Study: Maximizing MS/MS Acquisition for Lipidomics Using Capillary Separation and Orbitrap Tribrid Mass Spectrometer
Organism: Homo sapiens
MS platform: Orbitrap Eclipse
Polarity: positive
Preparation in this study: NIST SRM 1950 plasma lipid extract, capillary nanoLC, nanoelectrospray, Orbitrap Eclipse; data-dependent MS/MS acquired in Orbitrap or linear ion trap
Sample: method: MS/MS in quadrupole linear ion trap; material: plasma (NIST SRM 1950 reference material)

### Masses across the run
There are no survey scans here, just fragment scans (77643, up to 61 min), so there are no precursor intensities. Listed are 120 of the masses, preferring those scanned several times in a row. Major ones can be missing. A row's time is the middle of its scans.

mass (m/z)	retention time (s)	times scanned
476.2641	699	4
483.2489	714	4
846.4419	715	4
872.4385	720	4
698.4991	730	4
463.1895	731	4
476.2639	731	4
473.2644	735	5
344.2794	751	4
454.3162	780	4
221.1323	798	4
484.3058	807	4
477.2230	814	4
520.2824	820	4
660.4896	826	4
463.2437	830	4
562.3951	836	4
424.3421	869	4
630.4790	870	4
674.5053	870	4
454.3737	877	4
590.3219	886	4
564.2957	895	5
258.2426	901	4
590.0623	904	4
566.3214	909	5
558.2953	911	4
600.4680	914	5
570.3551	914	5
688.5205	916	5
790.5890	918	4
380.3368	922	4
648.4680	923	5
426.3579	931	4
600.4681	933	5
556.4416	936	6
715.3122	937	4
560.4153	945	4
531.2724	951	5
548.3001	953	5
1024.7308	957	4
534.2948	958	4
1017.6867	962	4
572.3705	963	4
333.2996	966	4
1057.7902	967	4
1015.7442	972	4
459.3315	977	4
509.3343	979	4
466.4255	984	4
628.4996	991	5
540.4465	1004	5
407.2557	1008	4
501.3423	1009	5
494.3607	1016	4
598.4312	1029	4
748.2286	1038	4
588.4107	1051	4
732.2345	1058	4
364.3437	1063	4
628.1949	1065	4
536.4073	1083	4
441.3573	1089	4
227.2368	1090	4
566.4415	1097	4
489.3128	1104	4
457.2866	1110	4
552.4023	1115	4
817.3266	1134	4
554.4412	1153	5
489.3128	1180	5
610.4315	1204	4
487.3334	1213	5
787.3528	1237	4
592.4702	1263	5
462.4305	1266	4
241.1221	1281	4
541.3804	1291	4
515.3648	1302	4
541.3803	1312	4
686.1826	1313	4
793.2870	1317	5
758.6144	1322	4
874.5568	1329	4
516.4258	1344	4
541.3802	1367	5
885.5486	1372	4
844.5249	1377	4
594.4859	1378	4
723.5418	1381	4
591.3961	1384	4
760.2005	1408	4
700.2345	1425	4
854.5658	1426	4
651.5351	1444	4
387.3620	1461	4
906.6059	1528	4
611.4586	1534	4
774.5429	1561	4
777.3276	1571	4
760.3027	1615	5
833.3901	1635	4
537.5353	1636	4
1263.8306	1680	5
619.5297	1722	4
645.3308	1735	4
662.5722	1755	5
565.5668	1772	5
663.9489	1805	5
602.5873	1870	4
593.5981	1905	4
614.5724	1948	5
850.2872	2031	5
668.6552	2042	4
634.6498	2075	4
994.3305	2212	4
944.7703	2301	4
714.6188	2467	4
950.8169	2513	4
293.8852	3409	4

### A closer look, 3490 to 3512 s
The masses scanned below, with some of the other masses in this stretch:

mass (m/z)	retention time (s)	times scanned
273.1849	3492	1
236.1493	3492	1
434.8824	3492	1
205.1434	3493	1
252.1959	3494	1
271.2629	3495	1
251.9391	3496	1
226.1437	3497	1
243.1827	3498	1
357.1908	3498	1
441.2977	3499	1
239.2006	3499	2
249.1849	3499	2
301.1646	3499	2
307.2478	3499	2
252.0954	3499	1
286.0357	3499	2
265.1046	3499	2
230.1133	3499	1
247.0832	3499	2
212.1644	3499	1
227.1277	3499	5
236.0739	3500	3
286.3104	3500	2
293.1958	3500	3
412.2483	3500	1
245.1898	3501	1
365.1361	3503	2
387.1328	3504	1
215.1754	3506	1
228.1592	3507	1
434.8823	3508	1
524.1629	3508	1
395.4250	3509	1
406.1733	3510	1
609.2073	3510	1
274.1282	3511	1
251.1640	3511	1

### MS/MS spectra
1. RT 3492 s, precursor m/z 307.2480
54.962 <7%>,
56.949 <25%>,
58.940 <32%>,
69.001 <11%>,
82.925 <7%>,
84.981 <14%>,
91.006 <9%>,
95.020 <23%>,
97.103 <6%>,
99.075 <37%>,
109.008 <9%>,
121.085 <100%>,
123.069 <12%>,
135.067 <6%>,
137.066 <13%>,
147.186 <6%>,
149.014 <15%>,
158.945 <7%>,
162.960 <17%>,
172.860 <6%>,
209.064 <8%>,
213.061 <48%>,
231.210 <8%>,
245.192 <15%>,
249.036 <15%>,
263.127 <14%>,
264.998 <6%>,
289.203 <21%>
Tentative composition C16H35O5+. Some main peaks are unassigned, so the spectrum may be mixed.

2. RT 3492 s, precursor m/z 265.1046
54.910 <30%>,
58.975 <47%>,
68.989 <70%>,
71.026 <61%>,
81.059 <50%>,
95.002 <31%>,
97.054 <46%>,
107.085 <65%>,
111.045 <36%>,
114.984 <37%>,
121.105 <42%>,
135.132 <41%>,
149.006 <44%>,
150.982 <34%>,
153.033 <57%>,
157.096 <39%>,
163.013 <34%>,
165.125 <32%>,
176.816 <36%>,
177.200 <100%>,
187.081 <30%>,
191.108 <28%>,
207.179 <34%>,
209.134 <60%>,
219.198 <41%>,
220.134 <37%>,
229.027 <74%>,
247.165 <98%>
No formula scored well. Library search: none.

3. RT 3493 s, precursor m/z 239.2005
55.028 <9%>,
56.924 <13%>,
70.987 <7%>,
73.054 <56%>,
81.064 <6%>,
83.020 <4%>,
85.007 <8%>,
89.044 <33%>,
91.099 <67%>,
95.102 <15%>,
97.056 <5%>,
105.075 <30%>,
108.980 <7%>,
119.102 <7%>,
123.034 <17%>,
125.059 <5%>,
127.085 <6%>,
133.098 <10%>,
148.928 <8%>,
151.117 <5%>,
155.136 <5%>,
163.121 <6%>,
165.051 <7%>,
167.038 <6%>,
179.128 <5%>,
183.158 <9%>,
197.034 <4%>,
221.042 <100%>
Tentative composition C15H27O2+. Some main peaks are unassigned, so the spectrum may be mixed.

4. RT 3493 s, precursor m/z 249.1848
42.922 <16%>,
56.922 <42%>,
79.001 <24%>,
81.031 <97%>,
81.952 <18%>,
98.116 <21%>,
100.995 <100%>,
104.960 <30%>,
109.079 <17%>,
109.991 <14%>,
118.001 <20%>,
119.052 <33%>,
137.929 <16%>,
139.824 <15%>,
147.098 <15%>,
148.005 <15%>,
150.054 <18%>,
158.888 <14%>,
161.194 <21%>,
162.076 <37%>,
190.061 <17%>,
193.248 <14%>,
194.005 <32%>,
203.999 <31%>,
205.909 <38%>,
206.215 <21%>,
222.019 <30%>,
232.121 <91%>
Tentative composition C16H25O2+. This scan alone may not settle the call. Some main peaks are unassigned, so the spectrum may be mixed.

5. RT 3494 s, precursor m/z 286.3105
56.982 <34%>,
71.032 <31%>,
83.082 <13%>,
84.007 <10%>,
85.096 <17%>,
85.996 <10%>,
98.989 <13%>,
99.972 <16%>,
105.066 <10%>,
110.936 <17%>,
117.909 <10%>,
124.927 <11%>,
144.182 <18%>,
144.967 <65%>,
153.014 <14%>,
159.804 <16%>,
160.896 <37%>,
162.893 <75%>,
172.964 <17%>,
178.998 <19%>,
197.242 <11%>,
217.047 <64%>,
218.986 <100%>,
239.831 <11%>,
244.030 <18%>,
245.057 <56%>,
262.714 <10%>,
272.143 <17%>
Tentative composition C18H40NO+. Some main peaks are unassigned, so the spectrum may be mixed.

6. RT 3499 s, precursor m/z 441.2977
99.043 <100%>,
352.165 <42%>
[M+Na]+ of C26H42O4; best candidate, uncertain: Maxacalcitol, C=C1C(=CC=C2CCCC3(C)C2CCC3C(C)OCCC(C)(C)O)CC(O)CC1O. Confidence 0.54.
Ranked candidates for C26H42O4 [M+Na]+:
Maxacalcitol, C=C1C(=CC=C2CCCC3(C)C2CCC3C(C)OCCC(C)(C)O)CC(O)CC1O, p=54%
other, p=46%

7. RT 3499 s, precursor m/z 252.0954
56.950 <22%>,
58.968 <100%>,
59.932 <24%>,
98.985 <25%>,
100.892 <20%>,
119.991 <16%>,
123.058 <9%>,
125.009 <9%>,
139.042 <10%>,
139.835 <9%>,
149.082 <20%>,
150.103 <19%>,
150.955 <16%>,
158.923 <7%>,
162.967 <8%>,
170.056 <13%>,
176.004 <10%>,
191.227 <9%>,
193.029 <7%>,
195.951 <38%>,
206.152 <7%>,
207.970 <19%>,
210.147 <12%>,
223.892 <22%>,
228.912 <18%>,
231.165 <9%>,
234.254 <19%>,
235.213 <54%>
No formula scored well. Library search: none.

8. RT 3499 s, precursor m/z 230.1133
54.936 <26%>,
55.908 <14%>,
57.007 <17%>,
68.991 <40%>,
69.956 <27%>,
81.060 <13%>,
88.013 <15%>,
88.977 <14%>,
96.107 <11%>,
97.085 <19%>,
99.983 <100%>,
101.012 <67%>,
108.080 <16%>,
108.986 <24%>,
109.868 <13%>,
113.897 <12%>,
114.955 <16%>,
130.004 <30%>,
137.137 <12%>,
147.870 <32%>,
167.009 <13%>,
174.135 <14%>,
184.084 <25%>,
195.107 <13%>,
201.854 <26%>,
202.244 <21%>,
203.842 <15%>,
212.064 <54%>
No formula scored well. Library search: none.

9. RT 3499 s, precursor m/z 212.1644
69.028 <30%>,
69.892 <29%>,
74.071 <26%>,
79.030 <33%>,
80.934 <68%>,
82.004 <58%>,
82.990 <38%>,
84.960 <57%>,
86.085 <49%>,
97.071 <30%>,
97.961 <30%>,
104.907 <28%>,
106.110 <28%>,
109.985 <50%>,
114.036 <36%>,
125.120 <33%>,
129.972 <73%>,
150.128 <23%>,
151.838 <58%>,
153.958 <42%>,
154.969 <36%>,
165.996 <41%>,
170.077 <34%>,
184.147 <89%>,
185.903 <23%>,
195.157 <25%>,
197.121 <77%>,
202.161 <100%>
Tentative composition C12H22NO2+.

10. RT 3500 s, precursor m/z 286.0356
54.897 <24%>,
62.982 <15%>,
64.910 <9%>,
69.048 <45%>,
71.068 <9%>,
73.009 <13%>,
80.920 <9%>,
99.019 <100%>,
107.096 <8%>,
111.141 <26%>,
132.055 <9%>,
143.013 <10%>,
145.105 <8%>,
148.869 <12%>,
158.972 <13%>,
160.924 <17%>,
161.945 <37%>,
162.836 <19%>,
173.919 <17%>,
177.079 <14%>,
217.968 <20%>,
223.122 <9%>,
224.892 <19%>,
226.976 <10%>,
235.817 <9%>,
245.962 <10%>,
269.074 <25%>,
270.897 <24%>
No formula scored well. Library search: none.

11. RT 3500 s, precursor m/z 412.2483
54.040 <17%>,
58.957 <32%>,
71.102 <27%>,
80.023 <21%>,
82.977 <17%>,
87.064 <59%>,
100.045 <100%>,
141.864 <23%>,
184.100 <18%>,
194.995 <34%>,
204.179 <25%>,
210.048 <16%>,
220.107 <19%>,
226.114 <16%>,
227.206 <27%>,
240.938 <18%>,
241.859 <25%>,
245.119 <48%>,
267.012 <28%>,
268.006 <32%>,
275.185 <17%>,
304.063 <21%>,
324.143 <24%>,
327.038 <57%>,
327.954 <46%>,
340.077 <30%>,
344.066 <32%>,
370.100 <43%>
Tentative composition C25H34NO4+. Some main peaks are unassigned, so the spectrum may be mixed.

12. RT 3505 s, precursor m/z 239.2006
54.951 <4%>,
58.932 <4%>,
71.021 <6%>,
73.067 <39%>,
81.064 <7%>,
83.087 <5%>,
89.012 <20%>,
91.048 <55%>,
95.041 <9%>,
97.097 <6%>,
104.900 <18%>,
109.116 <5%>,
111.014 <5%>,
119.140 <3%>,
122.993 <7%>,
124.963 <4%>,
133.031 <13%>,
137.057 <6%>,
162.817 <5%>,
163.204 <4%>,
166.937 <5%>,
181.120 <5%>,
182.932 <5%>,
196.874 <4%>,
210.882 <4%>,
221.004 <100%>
Tentative composition C15H27O2+. Some main peaks are unassigned, so the spectrum may be mixed.

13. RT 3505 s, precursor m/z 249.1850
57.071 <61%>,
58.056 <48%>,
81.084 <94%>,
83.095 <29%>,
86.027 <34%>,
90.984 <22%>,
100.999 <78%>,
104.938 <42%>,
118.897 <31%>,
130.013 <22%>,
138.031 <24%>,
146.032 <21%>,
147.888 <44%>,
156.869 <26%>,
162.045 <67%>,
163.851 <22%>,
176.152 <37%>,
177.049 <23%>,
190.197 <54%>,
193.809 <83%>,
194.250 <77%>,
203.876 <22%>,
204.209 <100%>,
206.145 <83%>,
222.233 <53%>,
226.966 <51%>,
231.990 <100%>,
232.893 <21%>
Tentative composition C16H25O2+. This scan alone may not settle the call. Some main peaks are unassigned, so the spectrum may be mixed.

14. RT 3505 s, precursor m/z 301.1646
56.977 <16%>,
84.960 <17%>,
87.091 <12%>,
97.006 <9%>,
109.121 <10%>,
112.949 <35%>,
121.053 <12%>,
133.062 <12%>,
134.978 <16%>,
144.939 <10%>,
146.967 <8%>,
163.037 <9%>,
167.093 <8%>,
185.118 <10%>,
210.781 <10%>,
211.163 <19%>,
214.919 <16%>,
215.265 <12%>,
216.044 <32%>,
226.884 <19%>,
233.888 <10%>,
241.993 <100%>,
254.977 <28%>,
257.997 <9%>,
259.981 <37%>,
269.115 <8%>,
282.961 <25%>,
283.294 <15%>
No formula scored well. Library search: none.

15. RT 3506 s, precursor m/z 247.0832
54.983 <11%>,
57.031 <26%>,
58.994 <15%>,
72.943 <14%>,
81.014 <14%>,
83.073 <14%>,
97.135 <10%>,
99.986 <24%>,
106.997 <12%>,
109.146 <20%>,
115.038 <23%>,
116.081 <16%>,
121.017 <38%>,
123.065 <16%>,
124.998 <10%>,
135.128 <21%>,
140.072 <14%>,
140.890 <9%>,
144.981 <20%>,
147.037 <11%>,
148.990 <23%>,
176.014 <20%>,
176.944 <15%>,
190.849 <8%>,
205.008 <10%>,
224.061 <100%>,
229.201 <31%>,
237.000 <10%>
No formula scored well. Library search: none.

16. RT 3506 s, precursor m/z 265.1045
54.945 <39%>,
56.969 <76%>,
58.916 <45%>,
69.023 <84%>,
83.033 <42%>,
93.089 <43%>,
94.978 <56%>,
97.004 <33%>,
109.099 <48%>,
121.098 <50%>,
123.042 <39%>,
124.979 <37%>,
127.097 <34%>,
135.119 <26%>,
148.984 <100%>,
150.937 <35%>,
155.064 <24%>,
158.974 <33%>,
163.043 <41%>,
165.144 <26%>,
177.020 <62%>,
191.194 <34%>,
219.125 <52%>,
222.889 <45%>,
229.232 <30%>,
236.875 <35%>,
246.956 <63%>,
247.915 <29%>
Tentative composition C12H18NaO5+.

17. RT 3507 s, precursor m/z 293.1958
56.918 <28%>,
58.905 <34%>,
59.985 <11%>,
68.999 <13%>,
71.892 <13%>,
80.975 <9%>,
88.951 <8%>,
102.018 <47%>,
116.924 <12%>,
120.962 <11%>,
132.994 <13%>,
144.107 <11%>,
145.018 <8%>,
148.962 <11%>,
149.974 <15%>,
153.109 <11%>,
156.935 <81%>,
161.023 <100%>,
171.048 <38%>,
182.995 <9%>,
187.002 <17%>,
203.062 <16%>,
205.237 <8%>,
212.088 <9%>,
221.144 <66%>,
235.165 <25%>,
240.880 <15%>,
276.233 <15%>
Tentative composition C14H29O6+. Some main peaks are unassigned, so the spectrum may be mixed.

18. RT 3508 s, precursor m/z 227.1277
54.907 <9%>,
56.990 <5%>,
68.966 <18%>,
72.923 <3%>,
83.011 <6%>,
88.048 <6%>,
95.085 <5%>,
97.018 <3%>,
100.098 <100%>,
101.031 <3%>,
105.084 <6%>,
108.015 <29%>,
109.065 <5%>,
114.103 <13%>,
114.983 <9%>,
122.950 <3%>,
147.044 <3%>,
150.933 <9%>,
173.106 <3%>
Ion formula C12H19O4+; adduct and structure open. This scan alone may not settle the call. Some main peaks are unassigned, so the spectrum may be mixed.

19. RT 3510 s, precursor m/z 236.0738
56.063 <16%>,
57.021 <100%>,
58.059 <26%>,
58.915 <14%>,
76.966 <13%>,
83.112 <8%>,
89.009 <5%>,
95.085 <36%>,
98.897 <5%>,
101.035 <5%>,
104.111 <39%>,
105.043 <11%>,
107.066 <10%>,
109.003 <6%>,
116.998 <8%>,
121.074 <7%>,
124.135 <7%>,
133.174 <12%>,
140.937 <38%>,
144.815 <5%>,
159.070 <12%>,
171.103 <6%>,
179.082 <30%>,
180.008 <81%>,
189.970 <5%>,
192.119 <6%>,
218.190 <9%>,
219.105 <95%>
C12H14NO2S+; most likely C12H13NO2S as [M+H]+. No structure assigned.

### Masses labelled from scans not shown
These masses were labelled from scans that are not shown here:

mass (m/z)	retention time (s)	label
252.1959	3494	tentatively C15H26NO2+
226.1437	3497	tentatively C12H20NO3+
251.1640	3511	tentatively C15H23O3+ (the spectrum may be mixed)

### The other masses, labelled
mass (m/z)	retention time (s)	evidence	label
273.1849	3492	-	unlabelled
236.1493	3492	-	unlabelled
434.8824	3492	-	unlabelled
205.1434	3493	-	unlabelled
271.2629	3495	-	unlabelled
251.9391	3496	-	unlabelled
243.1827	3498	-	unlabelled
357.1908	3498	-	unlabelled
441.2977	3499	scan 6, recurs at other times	tentatively Maxacalcitol, C26H42O4 [M+Na]+ (perhaps background, or a peak's tail)
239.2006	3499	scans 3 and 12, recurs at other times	tentatively C15H27O2+ (the spectrum may be mixed) (perhaps background, or a peak's tail)
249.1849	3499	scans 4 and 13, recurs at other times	tentatively C16H25O2+ (the spectrum may be mixed) (perhaps background, or a peak's tail)
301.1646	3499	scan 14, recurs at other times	unlabelled (perhaps background, or a peak's tail)
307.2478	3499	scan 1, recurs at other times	tentatively C16H35O5+ (the spectrum may be mixed) (perhaps background, or a peak's tail)
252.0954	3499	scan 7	unlabelled
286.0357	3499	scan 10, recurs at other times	unlabelled (perhaps background, or a peak's tail)
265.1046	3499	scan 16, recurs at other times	tentatively C12H18NaO5+ (perhaps background, or a peak's tail)
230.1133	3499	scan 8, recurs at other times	unlabelled (perhaps background, or a peak's tail)
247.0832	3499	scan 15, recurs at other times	unlabelled (perhaps background, or a peak's tail)
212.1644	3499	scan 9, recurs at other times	tentatively C12H22NO2+ (perhaps background, or a peak's tail)
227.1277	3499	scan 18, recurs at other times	probably C12H19O4+ (the spectrum may be mixed) (perhaps background, or a peak's tail)
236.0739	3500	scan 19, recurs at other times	probably C12H13NO2S [M+H]+ (perhaps background, or a peak's tail)
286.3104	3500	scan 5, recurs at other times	tentatively C18H40NO+ (the spectrum may be mixed) (perhaps background, or a peak's tail)
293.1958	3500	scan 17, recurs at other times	tentatively C14H29O6+ (the spectrum may be mixed) (perhaps background, or a peak's tail)
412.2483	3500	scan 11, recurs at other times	tentatively C25H34NO4+ (the spectrum may be mixed) (perhaps background, or a peak's tail)
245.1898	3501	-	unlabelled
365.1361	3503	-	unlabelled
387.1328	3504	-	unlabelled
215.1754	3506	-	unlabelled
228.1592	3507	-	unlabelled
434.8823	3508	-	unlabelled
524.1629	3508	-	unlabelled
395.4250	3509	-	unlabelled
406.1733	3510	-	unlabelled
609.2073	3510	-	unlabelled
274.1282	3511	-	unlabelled